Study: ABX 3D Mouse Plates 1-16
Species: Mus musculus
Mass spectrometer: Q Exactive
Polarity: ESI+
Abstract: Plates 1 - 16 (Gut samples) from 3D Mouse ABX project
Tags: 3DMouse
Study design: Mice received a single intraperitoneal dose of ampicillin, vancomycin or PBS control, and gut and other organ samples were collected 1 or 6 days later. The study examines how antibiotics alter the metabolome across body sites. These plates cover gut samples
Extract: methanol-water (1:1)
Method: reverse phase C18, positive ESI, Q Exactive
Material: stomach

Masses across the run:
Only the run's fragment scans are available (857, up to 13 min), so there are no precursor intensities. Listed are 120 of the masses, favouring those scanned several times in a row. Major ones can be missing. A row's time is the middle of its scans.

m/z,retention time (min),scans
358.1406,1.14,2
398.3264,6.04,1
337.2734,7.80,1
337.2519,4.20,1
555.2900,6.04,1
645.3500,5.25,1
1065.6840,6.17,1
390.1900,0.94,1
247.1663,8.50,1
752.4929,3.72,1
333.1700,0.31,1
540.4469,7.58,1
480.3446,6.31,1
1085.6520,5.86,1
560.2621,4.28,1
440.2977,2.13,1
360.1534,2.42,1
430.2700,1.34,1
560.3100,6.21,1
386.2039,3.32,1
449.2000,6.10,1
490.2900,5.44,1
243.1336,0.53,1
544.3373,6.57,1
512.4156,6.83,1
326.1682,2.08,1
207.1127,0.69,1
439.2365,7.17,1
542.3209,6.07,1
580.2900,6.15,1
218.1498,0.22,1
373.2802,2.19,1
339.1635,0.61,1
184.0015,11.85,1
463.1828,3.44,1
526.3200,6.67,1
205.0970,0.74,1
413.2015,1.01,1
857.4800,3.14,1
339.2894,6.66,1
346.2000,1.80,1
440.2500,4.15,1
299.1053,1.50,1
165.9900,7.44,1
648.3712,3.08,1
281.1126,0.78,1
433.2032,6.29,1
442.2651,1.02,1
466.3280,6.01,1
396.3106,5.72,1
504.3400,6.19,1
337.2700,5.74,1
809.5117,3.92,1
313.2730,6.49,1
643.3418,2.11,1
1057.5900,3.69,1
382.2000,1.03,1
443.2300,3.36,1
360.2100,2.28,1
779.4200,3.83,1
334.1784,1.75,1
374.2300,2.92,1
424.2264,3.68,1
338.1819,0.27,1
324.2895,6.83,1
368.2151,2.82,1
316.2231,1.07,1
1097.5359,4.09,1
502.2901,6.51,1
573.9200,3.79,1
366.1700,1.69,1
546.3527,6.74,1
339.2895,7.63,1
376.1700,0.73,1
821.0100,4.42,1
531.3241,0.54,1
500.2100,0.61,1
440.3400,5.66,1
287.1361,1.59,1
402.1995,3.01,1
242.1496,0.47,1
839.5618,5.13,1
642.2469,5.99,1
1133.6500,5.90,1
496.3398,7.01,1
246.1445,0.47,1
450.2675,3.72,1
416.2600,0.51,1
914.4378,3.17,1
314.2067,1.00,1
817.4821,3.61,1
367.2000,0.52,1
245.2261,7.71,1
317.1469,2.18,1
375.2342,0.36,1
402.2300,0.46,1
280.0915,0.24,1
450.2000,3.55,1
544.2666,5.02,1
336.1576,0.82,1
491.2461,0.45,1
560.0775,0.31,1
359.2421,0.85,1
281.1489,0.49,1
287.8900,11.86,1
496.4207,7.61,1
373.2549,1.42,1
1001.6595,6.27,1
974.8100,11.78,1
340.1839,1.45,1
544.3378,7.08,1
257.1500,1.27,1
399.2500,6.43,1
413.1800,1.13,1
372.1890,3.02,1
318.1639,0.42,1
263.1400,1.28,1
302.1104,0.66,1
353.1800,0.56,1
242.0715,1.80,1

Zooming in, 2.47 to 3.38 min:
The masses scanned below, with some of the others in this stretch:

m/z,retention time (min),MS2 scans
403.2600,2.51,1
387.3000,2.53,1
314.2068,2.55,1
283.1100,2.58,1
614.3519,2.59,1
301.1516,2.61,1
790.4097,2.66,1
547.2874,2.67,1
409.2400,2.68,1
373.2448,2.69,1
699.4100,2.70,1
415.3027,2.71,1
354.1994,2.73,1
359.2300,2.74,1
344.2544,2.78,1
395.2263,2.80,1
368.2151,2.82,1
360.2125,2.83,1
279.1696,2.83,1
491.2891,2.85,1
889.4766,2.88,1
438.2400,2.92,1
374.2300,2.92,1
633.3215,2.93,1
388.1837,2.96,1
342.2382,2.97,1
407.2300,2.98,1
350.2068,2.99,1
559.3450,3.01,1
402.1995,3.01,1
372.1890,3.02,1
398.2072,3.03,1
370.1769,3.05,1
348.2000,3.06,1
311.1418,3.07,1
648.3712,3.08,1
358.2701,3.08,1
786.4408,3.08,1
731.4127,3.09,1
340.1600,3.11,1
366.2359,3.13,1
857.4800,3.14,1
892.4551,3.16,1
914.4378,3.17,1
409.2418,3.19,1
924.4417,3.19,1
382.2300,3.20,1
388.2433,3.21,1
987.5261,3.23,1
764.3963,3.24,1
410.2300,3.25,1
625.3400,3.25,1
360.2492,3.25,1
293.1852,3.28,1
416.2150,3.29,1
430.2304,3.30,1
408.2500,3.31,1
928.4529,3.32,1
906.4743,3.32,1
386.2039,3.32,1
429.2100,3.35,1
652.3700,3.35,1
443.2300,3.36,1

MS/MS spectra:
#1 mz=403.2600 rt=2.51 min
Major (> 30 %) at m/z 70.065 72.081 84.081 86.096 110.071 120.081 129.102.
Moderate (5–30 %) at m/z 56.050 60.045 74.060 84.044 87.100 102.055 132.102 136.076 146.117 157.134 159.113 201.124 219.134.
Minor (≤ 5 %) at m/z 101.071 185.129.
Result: Fragments with one fitting formula: 159.113 C7H15N2O2+, 157.134 C8H17N2O+, 136.076 C8H10NO+, 132.102 C6H14NO2+, 110.071 C5H8N3+, 102.055 C4H8NO2+, 86.096 C5H12N+, 84.081 C5H10N+, 84.044 C4H6NO+, 74.060 C3H8NO+, 72.081 C4H10N+, 70.065 C4H8N+, 60.045 C2H6NO+, 56.050 C3H6N+. Tentative formulas, best first: C23H35N2O4+, score 0.19.

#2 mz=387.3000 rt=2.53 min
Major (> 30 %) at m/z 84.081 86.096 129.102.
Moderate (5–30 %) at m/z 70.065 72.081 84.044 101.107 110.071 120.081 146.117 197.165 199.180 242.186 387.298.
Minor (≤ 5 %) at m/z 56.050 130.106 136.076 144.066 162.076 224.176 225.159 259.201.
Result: Tentative formulas, best first: C24H39N2O2+, score 0.66. Top candidate: [M+H]+ of C24H38N2O2. Assuming C24H39N2O2+: assigned product ions: 199.180 C11H23N2O+, 197.165 C11H21N2O+, 146.117 C7H16NO2+, 101.107 C5H13N2+, 86.096 C5H12N+, 84.081 C5H10N+, 84.044 C4H6NO+, 72.081 C4H10N+, 70.065 C4H8N+.

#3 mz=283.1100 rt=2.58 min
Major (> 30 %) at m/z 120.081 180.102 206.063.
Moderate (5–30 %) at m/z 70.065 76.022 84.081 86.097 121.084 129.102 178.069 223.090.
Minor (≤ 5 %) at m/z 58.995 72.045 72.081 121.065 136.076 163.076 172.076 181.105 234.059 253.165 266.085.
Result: Ion C13H19N2O3S+, likely [M+H]+ of C13H18N2O3S; structure open. Class: Carboxylic acids and derivatives.
Peak formulas, by exact mass:
- m/z 223.090 C11H15N2OS+
- m/z 206.063 C11H12NOS+
- m/z 180.102 C10H14NO2+
- m/z 178.069 C10H12NS+
- m/z 136.076 C8H10NO+
- m/z 86.097 C5H12N+
- m/z 84.081 C5H10N+
- m/z 76.022 C2H6NS+
- m/z 70.065 C4H8N+
Chance of each structure for C13H18N2O3S [M+H]+:
- COC(=O)C(Cc1ccccc1)NC(=O)C(N)CS (in silico) 0.17
- none of these 0.83

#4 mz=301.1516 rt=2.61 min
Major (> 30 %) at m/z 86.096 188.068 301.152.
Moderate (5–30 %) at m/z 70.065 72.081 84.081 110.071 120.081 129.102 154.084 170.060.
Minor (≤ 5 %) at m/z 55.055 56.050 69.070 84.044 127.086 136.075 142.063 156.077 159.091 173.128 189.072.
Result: Ion C15H22N2NaO3+, likely [M+Na]+ of C15H22N2O3; structure open. Class: Carboxylic acids and derivatives.
Peak formulas, by exact mass:
- m/z 301.152 C15H22N2NaO3+ precursor
- m/z 188.068 C9H11NNaO2+
- m/z 173.128 C8H17N2O2+
- m/z 159.091 C10H11N2+
- m/z 154.084 C6H13NNaO2+
- m/z 142.063 C8H9NNa+
- m/z 136.075 C8H10NO+
- m/z 127.086 C6H11N2O+
- m/z 86.096 C5H12N+
- m/z 84.081 C5H10N+
- m/z 84.044 C4H6NO+
- m/z 72.081 C4H10N+
- m/z 70.065 C4H8N+
- m/z 69.070 C5H9+
- m/z 56.050 C3H6N+
- m/z 55.055 C4H7+
Chance of each structure for C15H22N2O3 [M+Na]+:
- H-Leu-Phe-OH, CC(C)CC(N)C(=O)NC(Cc1ccccc1)C(=O)O 0.06
- H-Ile-Phe, CCC(C)C(N)C(=O)NC(Cc1ccccc1)C(=O)O 0.05
- Phenylalanylisoleucine, CCC(C)C(NC(=O)C(N)Cc1ccccc1)C(=O)O 0.05
- H-Phe-Leu-OH, CC(C)CC(NC(=O)C(N)Cc1ccccc1)C(=O)O 0.03
- none of these 0.81

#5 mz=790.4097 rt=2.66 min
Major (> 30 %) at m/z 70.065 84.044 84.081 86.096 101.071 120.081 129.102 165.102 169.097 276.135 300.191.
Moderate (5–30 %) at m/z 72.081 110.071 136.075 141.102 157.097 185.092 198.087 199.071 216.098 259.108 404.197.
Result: Best ion formula, uncertain: C36H56N9O11+.
Peak formulas, by exact mass:
- m/z 404.197 C24H26N3O3+
- m/z 300.191 C14H26N3O4+
- m/z 276.135 C14H18N3O3+
- m/z 259.108 C14H15N2O3+
- m/z 199.071 C8H11N2O4+
- m/z 198.087 C8H12N3O3+
- m/z 185.092 C8H13N2O3+
- m/z 169.097 C8H13N2O2+
- m/z 165.102 C9H13N2O+
- m/z 157.097 C7H13N2O2+
- m/z 141.102 C7H13N2O+
- m/z 136.075 C8H10NO+
- m/z 110.071 C5H8N3+
- m/z 101.071 C4H9N2O+
- m/z 86.096 C5H12N+
- m/z 84.081 C5H10N+
- m/z 84.044 C4H6NO+
- m/z 72.081 C4H10N+
- m/z 70.065 C4H8N+
Chance of each structure for C36H55N9O11 [M+H]+:
- CC(C)CC(NC(=O)C(C)NC(=O)C1CCCN1C(=O)C(CO)NC(=O)C(CCC(N)=O)NC(=O)C(CCC(N)=O)NC(=O)C(N)Cc1ccccc1)C(=O)O (in silico) 0.11
- none of these 0.89

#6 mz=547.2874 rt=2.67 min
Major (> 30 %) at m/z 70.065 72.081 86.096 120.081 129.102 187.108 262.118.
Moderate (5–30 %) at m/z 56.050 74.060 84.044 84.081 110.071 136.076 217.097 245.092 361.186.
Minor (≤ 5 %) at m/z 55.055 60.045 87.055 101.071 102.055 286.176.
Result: Ion C26H39N6O7+, likely [M+H]+ of C26H38N6O7; structure open. A better scan would help confirm this.
Peak formulas, by exact mass:
- m/z 361.186 C18H25N4O4+
- m/z 286.176 C13H24N3O4+
- m/z 262.118 C13H16N3O3+
- m/z 245.092 C13H13N2O3+
- m/z 217.097 C12H13N2O2+
- m/z 187.108 C8H15N2O3+
- m/z 136.076 C8H10NO+
- m/z 110.071 C5H8N3+
- m/z 102.055 C4H8NO2+
- m/z 101.071 C4H9N2O+
- m/z 86.096 C5H12N+
- m/z 84.081 C5H10N+
- m/z 84.044 C4H6NO+
- m/z 74.060 C3H8NO+
- m/z 72.081 C4H10N+
- m/z 70.065 C4H8N+
- m/z 56.050 C3H6N+
- m/z 55.055 C4H7+
Chance of each structure for C26H38N6O7 [M+H]+:
- CC(C)C(NC(=O)C1CCCN1C(=O)C(Cc1ccccc1)NC(=O)C(N)CCC(N)=O)C(=O)NCC(=O)O (in silico) 0.17
- none of these 0.83

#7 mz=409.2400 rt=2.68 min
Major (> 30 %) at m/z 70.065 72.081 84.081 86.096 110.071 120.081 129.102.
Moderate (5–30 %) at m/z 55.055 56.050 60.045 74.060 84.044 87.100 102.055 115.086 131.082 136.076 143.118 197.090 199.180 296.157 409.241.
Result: Fragments with one fitting formula: 143.118 C7H15N2O+, 136.076 C8H10NO+, 131.082 C5H11N2O2+, 115.086 C5H11N2O+, 110.071 C5H8N3+, 102.055 C4H8NO2+, 86.096 C5H12N+, 84.081 C5H10N+, 84.044 C4H6NO+, 74.060 C3H8NO+, 72.081 C4H10N+, 70.065 C4H8N+, 60.045 C2H6NO+, 56.050 C3H6N+, 55.055 C4H7+.

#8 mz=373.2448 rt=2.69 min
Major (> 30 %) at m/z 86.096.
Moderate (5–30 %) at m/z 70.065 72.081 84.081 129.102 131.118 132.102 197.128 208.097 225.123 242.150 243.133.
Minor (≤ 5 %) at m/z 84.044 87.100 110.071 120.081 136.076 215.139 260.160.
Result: [M+H]+ of C17H32N4O5; a weak lead is Gln-Leu-Ile, CCC(C)C(NC(=O)C(CC(C)C)NC(=O)C(N)CCC(N)=O)C(=O)O or something close to it. Class: Carboxylic acids and derivatives.
Peak formulas, by exact mass:
- m/z 243.133 C11H19N2O4+
- m/z 242.150 C11H20N3O3+
- m/z 225.123 C11H17N2O3+
- m/z 197.128 C10H17N2O2+
- m/z 132.102 C6H14NO2+
- m/z 131.118 C6H15N2O+
- m/z 86.096 C5H12N+
- m/z 84.081 C5H10N+
- m/z 84.044 C4H6NO+
- m/z 72.081 C4H10N+
- m/z 70.065 C4H8N+

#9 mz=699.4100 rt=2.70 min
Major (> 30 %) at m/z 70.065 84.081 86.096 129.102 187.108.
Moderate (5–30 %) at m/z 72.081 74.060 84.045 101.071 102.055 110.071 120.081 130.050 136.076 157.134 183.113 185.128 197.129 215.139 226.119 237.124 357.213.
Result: Fragments with one fitting formula: 157.134 C8H17N2O+, 136.076 C8H10NO+, 130.050 C5H8NO3+, 110.071 C5H8N3+, 102.055 C4H8NO2+, 101.071 C4H9N2O+, 86.096 C5H12N+, 84.081 C5H10N+, 84.045 C4H6NO+, 74.060 C3H8NO+, 72.081 C4H10N+, 70.065 C4H8N+.

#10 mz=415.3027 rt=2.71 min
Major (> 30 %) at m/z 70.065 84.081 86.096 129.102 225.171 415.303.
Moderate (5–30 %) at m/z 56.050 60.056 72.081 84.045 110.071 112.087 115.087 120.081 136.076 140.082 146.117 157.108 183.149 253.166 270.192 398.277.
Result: Ion C19H39N6O4+, likely [M+H]+ of C19H38N6O4; structure open. Class: Polypeptides.
Peak formulas, by exact mass:
- m/z 415.303 C19H39N6O4+ precursor
- m/z 398.277 C19H36N5O4+
- m/z 270.192 C12H24N5O2+
- m/z 253.166 C12H21N4O2+
- m/z 225.171 C11H21N4O+
- m/z 183.149 C10H19N2O+
- m/z 157.108 C6H13N4O+
- m/z 146.117 C7H16NO2+
- m/z 140.082 C6H10N3O+
- m/z 136.076 C8H10NO+
- m/z 115.087 C5H11N2O+
- m/z 112.087 C5H10N3+
- m/z 110.071 C5H8N3+
- m/z 86.096 C5H12N+
- m/z 84.081 C5H10N+
- m/z 84.045 C4H6NO+
- m/z 72.081 C4H10N+
- m/z 70.065 C4H8N+
- m/z 56.050 C3H6N+

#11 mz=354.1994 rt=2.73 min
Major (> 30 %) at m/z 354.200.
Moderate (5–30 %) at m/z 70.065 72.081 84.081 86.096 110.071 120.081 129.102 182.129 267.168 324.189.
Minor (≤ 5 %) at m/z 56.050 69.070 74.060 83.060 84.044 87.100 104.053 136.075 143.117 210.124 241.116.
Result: Best ion formula, uncertain: C15H29N3NaO5+.
Peak formulas, by exact mass:
- m/z 354.200 C15H29N3NaO5+ precursor
- m/z 324.189 C14H27N3NaO4+
- m/z 267.168 C12H24N2NaO3+
- m/z 241.116 C9H18N2NaO4+
- m/z 210.124 C10H16N3O2+
- m/z 182.129 C9H16N3O+
- m/z 143.117 C7H15N2O+
- m/z 136.075 C8H10NO+
- m/z 110.071 C5H8N3+
- m/z 86.096 C5H12N+
- m/z 84.081 C5H10N+
- m/z 84.044 C4H6NO+
- m/z 83.060 C4H7N2+
- m/z 74.060 C3H8NO+
- m/z 72.081 C4H10N+
- m/z 70.065 C4H8N+
- m/z 69.070 C5H9+
- m/z 56.050 C3H6N+

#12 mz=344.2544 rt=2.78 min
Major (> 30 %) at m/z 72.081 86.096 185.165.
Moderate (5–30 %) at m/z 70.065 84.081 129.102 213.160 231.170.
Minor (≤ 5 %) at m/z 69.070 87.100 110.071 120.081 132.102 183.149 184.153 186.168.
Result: Ion C17H34N3O4+, likely [M+H]+ of C17H33N3O4; structure open. Class: Polypeptides.
Peak formulas, by exact mass:
- m/z 231.170 C11H23N2O3+
- m/z 213.160 C11H21N2O2+
- m/z 185.165 C10H21N2O+
- m/z 86.096 C5H12N+
- m/z 84.081 C5H10N+
- m/z 72.081 C4H10N+
- m/z 70.065 C4H8N+
Chance of each structure for C17H33N3O4 [M+H]+:
- Val-Ile-Ile, CCC(C)C(NC(=O)C(NC(=O)C(N)C(C)C)C(C)CC)C(=O)O 0.06
- Val-Ile-Leu, CCC(C)C(NC(=O)C(N)C(C)C)C(=O)NC(CC(C)C)C(=O)O 0.04
- Val-Leu-Ile, CCC(C)C(NC(=O)C(CC(C)C)NC(=O)C(N)C(C)C)C(=O)O 0.03
- none of these 0.87

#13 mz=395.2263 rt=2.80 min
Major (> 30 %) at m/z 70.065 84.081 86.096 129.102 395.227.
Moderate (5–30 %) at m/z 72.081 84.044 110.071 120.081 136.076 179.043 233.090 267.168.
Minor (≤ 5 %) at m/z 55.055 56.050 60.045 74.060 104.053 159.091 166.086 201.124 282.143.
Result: Best ion formula, uncertain: C17H32N4NaO5+.
Peak formulas, by exact mass:
- m/z 395.227 C17H32N4NaO5+ precursor
- m/z 282.143 C11H21N3NaO4+
- m/z 267.168 C12H24N2NaO3+
- m/z 233.090 C10H14N2NaO3+
- m/z 179.043 C6H8N2NaO3+
- m/z 166.086 C9H12NO2+
- m/z 159.091 C10H11N2+
- m/z 136.076 C8H10NO+
- m/z 110.071 C5H8N3+
- m/z 86.096 C5H12N+
- m/z 84.081 C5H10N+
- m/z 84.044 C4H6NO+
- m/z 74.060 C3H8NO+
- m/z 72.081 C4H10N+
- m/z 70.065 C4H8N+
- m/z 60.045 C2H6NO+
- m/z 56.050 C3H6N+
- m/z 55.055 C4H7+

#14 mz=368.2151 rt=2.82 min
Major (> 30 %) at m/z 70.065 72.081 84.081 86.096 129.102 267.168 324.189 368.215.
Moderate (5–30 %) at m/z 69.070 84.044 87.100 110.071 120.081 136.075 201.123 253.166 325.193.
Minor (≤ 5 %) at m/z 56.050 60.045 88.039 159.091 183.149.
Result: Ion C16H31N3NaO5+, likely [M+Na]+ of C16H31N3O5; structure open.
Peak formulas, by exact mass:
- m/z 368.215 C16H31N3NaO5+ precursor
- m/z 324.189 C14H27N3NaO4+
- m/z 267.168 C12H24N2NaO3+
- m/z 201.123 C9H17N2O3+
- m/z 183.149 C10H19N2O+
- m/z 159.091 C10H11N2+
- m/z 136.075 C8H10NO+
- m/z 110.071 C5H8N3+
- m/z 86.096 C5H12N+
- m/z 84.081 C5H10N+
- m/z 84.044 C4H6NO+
- m/z 72.081 C4H10N+
- m/z 70.065 C4H8N+
- m/z 69.070 C5H9+
- m/z 60.045 C2H6NO+
- m/z 56.050 C3H6N+

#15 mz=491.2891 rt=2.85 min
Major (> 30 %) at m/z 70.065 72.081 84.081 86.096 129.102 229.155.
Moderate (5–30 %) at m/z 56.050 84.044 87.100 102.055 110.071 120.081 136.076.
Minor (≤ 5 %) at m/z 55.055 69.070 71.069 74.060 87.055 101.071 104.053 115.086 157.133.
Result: Fragments with one fitting formula: 136.076 C8H10NO+, 110.071 C5H8N3+, 102.055 C4H8NO2+, 86.096 C5H12N+, 84.081 C5H10N+, 84.044 C4H6NO+, 72.081 C4H10N+, 70.065 C4H8N+, 56.050 C3H6N+. Tentative formulas, best first: C22H43N4O6S+, score 0.18; C30H39N2O4+, score 0.13.

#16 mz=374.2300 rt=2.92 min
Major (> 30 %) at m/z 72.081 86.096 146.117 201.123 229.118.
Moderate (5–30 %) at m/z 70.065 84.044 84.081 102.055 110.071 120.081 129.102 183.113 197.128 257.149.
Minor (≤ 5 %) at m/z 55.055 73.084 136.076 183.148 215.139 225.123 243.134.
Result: Ion C17H32N3O6+, likely [M+H]+ of C17H31N3O6; structure open. Class: Polypeptides.
Peak formulas, by exact mass:
- m/z 257.149 C12H21N2O4+
- m/z 229.118 C10H17N2O4+
- m/z 201.123 C9H17N2O3+
- m/z 197.128 C10H17N2O2+
- m/z 183.148 C10H19N2O+
- m/z 183.113 C9H15N2O2+
- m/z 146.117 C7H16NO2+
- m/z 110.071 C5H8N3+
- m/z 102.055 C4H8NO2+
- m/z 86.096 C5H12N+
- m/z 84.081 C5H10N+
- m/z 84.044 C4H6NO+
- m/z 72.081 C4H10N+
- m/z 70.065 C4H8N+

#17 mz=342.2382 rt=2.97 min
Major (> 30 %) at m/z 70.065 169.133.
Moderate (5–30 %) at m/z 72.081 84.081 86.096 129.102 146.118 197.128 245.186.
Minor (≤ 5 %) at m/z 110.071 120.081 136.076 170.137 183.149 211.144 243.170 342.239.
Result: Ion C17H32N3O4+, likely [M+H]+ of C17H31N3O4; structure open.
Peak formulas, by exact mass:
- m/z 342.239 C17H32N3O4+ precursor
- m/z 245.186 C12H25N2O3+
- m/z 197.128 C10H17N2O2+
- m/z 183.149 C10H19N2O+
- m/z 169.133 C9H17N2O+
- m/z 146.118 C7H16NO2+
- m/z 136.076 C8H10NO+
- m/z 86.096 C5H12N+
- m/z 84.081 C5H10N+
- m/z 72.081 C4H10N+
- m/z 70.065 C4H8N+
Chance of each structure for C17H31N3O4 [M+H]+:
- COC(=O)C(CC(C)C)NC(=O)C(NC(=O)C1CCCN1)C(C)C (in silico) 0.13
- CCC(C)C(NC(=O)C(NC(=O)C1CCCN1)C(C)C)C(=O)OC (in silico) 0.11
- none of these 0.76

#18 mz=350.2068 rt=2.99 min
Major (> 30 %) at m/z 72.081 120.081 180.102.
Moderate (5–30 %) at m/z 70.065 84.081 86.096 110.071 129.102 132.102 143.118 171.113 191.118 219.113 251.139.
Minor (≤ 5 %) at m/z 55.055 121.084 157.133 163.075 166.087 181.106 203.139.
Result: Ion C18H28N3O4+, likely [M+H]+ of C18H27N3O4; structure open. Class: Polypeptides.
Peak formulas, by exact mass:
- m/z 251.139 C13H19N2O3+
- m/z 219.113 C12H15N2O2+
- m/z 191.118 C11H15N2O+
- m/z 180.102 C10H14NO2+
- m/z 171.113 C8H15N2O2+
- m/z 143.118 C7H15N2O+
- m/z 132.102 C6H14NO2+
- m/z 110.071 C5H8N3+
- m/z 86.096 C5H12N+
- m/z 84.081 C5H10N+
- m/z 72.081 C4H10N+
- m/z 70.065 C4H8N+

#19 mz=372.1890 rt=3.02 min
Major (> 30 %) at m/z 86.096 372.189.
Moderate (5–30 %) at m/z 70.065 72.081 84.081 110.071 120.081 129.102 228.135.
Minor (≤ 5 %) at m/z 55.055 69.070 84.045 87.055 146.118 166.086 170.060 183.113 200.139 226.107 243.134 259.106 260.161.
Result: Appears at about the same time as scan 18, and the two masses fit one molecule, C18H27N3O4, as [M+H]+ there and [M+Na]+ here. [M+Na]+ of C18H27N3O4; a weak lead is Ala-Leu-Phe, CC(C)CC(NC(=O)C(C)N)C(=O)NC(Cc1ccccc1)C(=O)O or something close to it. Class: Polypeptides. This ion alone may not settle the call.
Peak formulas, by exact mass:
- m/z 372.189 C18H27N3NaO4+ precursor
- m/z 259.106 C12H16N2NaO3+
- m/z 243.134 C11H19N2O4+
- m/z 228.135 C10H18N3O3+
- m/z 200.139 C9H18N3O2+
- m/z 183.113 C9H15N2O2+
- m/z 146.118 C7H16NO2+
- m/z 110.071 C5H8N3+
- m/z 86.096 C5H12N+
- m/z 84.081 C5H10N+
- m/z 84.045 C4H6NO+
- m/z 72.081 C4H10N+
- m/z 70.065 C4H8N+
- m/z 69.070 C5H9+
- m/z 55.055 C4H7+

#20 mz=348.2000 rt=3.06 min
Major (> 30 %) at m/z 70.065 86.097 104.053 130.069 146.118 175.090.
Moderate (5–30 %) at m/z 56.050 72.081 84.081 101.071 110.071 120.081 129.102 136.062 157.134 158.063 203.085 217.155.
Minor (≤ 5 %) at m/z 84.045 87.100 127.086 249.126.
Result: Fragments with one fitting formula: 157.134 C8H17N2O+, 146.118 C7H16NO2+, 136.062 C5H6N5+, 110.071 C5H8N3+, 101.071 C4H9N2O+, 86.097 C5H12N+, 84.081 C5H10N+, 72.081 C4H10N+, 70.065 C4H8N+, 56.050 C3H6N+.

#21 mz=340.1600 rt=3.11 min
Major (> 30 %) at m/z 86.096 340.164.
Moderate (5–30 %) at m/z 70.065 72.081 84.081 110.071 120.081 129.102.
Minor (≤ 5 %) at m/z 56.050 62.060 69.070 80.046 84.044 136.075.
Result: Fragments with one fitting formula: 110.071 C5H8N3+, 86.096 C5H12N+, 84.081 C5H10N+, 84.044 C4H6NO+, 72.081 C4H10N+, 70.065 C4H8N+.

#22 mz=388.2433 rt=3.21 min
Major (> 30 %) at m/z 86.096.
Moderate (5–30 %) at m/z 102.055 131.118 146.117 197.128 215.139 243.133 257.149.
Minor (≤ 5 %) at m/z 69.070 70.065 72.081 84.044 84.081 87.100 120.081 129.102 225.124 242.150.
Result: Ion C18H34N3O6+, likely [M+H]+ of C18H33N3O6; structure open. Class: Polypeptides.
Peak formulas, by exact mass:
- m/z 257.149 C12H21N2O4+
- m/z 243.133 C11H19N2O4+
- m/z 242.150 C11H20N3O3+
- m/z 225.124 C11H17N2O3+
- m/z 215.139 C10H19N2O3+
- m/z 197.128 C10H17N2O2+
- m/z 146.117 C7H16NO2+
- m/z 131.118 C6H15N2O+
- m/z 102.055 C4H8NO2+
- m/z 86.096 C5H12N+
- m/z 84.044 C4H6NO+

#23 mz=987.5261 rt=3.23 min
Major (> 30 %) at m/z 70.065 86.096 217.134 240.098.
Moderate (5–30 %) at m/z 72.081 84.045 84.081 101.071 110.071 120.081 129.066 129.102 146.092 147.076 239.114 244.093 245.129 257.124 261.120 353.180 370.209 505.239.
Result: The ion is C45H71N12O13+. This ion alone may not settle the call.
Peak formulas, by exact mass:
- m/z 261.120 C9H17N4O5+
- m/z 257.124 C10H17N4O4+
- m/z 245.129 C14H17N2O2+
- m/z 239.114 C10H15N4O3+
- m/z 217.134 C13H17N2O+
- m/z 147.076 C5H11N2O3+
- m/z 146.092 C5H12N3O2+
- m/z 129.066 C5H9N2O2+
- m/z 110.071 C5H8N3+
- m/z 101.071 C4H9N2O+
- m/z 86.096 C5H12N+
- m/z 84.081 C5H10N+
- m/z 84.045 C4H6NO+
- m/z 72.081 C4H10N+
- m/z 70.065 C4H8N+

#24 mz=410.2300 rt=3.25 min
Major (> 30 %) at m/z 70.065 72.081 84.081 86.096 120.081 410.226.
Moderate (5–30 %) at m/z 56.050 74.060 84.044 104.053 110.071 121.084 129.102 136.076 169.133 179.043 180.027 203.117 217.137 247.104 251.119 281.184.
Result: Fragments with one fitting formula: 136.076 C8H10NO+, 110.071 C5H8N3+, 86.096 C5H12N+, 84.081 C5H10N+, 84.044 C4H6NO+, 74.060 C3H8NO+, 72.081 C4H10N+, 70.065 C4H8N+, 56.050 C3H6N+.

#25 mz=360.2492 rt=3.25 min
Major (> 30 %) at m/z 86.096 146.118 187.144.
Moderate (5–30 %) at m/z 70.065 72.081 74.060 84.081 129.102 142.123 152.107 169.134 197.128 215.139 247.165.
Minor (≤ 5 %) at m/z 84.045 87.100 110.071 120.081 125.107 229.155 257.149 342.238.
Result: Ion C17H34N3O5+, likely [M+H]+ of C17H33N3O5; structure open. Class: Polypeptides.
Peak formulas, by exact mass:
- m/z 257.149 C12H21N2O4+
- m/z 247.165 C11H23N2O4+
- m/z 215.139 C10H19N2O3+
- m/z 197.128 C10H17N2O2+
- m/z 187.144 C9H19N2O2+
- m/z 169.134 C9H17N2O+
- m/z 152.107 C9H14NO+
- m/z 146.118 C7H16NO2+
- m/z 142.123 C8H16NO+
- m/z 125.107 C7H13N2+
- m/z 86.096 C5H12N+
- m/z 84.081 C5H10N+
- m/z 74.060 C3H8NO+
- m/z 72.081 C4H10N+
- m/z 70.065 C4H8N+

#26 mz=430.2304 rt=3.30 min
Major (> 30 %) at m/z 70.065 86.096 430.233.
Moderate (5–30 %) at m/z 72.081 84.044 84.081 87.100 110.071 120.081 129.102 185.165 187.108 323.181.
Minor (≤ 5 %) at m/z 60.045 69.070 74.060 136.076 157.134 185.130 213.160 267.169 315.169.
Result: Ion C21H33N3NaO5+, likely [M+Na]+ of C21H33N3O5; structure open. Class: Polypeptides. This ion alone may not settle the call.
Peak formulas, by exact mass:
- m/z 430.233 C21H33N3NaO5+ precursor
- m/z 213.160 C11H21N2O2+
- m/z 187.108 C8H15N2O3+
- m/z 185.165 C10H21N2O+
- m/z 110.071 C5H8N3+
- m/z 86.096 C5H12N+
- m/z 84.081 C5H10N+
- m/z 84.044 C4H6NO+
- m/z 72.081 C4H10N+
- m/z 70.065 C4H8N+
- m/z 69.070 C5H9+

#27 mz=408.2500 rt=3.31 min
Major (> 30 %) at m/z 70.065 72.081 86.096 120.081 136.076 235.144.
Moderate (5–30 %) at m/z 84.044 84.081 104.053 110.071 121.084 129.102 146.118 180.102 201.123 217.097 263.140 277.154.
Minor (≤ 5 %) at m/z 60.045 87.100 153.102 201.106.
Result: Comes out with scan 26, and the two masses fit one molecule, C21H33N3O5, as [M+Na]+ there and [M+H]+ here. So this ion is probably C21H34N3O5+.
Peak formulas, by exact mass:
- m/z 277.154 C15H21N2O3+
- m/z 263.140 C14H19N2O3+
- m/z 235.144 C13H19N2O2+
- m/z 217.097 C12H13N2O2+
- m/z 201.123 C9H17N2O3+
- m/z 180.102 C10H14NO2+
- m/z 153.102 C8H13N2O+
- m/z 146.118 C7H16NO2+
- m/z 136.076 C8H10NO+
- m/z 110.071 C5H8N3+
- m/z 86.096 C5H12N+
- m/z 84.081 C5H10N+
- m/z 84.044 C4H6NO+
- m/z 72.081 C4H10N+
- m/z 70.065 C4H8N+
- m/z 60.045 C2H6NO+
Chance of each structure for C21H33N3O5 [M+H]+:
- COC(=O)C(CC(C)C)NC(=O)C(NC(=O)C(N)Cc1ccc(O)cc1)C(C)C (in silico) 0.06
- CCC(C)C(NC(=O)C(NC(=O)C(N)Cc1ccc(O)cc1)C(C)C)C(=O)OC (in silico) 0.04
- none of these 0.90

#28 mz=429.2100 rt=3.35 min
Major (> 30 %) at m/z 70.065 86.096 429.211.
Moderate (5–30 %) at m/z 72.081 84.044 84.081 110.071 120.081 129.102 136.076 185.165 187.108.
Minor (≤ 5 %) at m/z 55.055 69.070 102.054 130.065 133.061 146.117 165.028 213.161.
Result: Fragments with one fitting formula: 136.076 C8H10NO+, 110.071 C5H8N3+, 86.096 C5H12N+, 84.081 C5H10N+, 84.044 C4H6NO+, 72.081 C4H10N+, 70.065 C4H8N+.

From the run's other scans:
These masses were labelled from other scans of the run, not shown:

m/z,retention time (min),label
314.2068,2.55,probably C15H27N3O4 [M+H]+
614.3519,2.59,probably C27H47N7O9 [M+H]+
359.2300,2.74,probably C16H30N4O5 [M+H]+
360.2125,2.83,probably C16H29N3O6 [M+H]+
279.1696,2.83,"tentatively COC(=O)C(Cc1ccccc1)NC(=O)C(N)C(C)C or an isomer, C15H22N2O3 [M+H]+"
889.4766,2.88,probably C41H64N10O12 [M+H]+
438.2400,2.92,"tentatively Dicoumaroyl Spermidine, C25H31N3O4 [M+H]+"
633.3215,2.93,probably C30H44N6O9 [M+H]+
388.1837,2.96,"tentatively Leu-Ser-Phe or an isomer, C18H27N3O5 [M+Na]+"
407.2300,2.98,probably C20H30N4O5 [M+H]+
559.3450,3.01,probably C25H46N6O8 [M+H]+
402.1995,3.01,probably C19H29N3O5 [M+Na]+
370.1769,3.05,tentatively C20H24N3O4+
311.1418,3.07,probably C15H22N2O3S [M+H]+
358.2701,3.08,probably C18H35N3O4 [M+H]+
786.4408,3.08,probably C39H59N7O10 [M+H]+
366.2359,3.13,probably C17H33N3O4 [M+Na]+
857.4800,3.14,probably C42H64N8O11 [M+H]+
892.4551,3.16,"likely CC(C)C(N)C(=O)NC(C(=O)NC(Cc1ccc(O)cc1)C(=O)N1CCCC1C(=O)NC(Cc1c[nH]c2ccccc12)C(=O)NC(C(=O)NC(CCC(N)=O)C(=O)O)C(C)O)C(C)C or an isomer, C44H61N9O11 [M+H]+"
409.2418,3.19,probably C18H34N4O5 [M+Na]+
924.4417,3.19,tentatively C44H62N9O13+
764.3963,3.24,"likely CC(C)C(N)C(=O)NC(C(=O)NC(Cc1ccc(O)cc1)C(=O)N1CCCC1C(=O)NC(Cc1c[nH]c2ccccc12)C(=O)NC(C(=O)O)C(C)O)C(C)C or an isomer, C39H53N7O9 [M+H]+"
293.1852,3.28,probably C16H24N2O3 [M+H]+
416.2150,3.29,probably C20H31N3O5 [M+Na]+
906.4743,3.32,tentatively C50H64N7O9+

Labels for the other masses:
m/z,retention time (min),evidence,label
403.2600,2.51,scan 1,no label
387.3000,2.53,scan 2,no label
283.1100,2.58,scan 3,probably C13H18N2O3S [M+H]+
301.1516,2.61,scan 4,probably C15H22N2O3 [M+Na]+
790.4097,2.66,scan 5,tentatively C36H56N9O11+
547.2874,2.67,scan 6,probably C26H38N6O7 [M+H]+
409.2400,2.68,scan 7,no label
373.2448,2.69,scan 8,"tentatively Gln-Leu-Ile or an isomer, C17H32N4O5 [M+H]+"
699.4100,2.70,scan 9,no label
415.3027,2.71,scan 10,probably C19H38N6O4 [M+H]+
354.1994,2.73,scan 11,tentatively C15H29N3NaO5+
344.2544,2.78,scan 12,probably C17H33N3O4 [M+H]+
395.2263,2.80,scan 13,tentatively C17H32N4NaO5+
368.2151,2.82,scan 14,probably C16H31N3O5 [M+Na]+
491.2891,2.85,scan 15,no label
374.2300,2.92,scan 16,probably C17H31N3O6 [M+H]+
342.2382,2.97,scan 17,probably C17H31N3O4 [M+H]+
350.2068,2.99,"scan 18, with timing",probably [M+H]+ of the molecule that gives 372.1890 (tentatively Ala-Leu-Phe or an isomer)
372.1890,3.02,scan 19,"tentatively Ala-Leu-Phe or an isomer, C18H27N3O4 [M+Na]+"
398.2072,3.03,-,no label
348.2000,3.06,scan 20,no label
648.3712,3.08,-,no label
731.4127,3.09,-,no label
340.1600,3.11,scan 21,no label
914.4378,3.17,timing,probably [M+Na]+ of the molecule that gives 892.4551 (C44H61N9O11)
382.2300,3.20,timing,probably [M+Na]+ of the molecule that gives 360.2492 (C17H33N3O5)
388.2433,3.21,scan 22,probably C18H33N3O6 [M+H]+
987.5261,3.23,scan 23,probably C45H71N12O13+
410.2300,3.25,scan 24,no label
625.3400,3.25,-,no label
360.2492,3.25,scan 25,probably C17H33N3O5 [M+H]+
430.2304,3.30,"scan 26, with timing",probably [M+Na]+ of the molecule that gives 408.2500 (C21H33N3O5)
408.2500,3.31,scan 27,probably C21H33N3O5 [M+H]+
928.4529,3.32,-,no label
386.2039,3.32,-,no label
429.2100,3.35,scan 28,no label
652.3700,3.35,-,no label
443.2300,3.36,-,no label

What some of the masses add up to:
- At 3.02 min, 2 masses probably come from one molecule, tentatively Ala-Leu-Phe or an isomer (C18H27N3O4): 372.1890 [M+Na]+ and 350.2068 [M+H]+.
- At 3.16 min, 2 masses probably come from one molecule, likely CC(C)C(N)C(=O)NC(C(=O)NC(Cc1ccc(O)cc1)C(=O)N1CCCC1C(=O)NC(Cc1c[nH]c2ccccc12)C(=O)NC(C(=O)NC(CCC(N)=O)C(=O)O)C(C)O)C(C)C or an isomer (C44H61N9O11): 892.4551 [M+H]+ and 914.4378 [M+Na]+.
- At 3.25 min, 2 masses probably come from one molecule, C17H33N3O5: 360.2492 [M+H]+ and 382.2300 [M+Na]+.
- At 3.31 min, 2 masses probably come from one molecule, C21H33N3O5: 408.2500 [M+H]+ and 430.2304 [M+Na]+.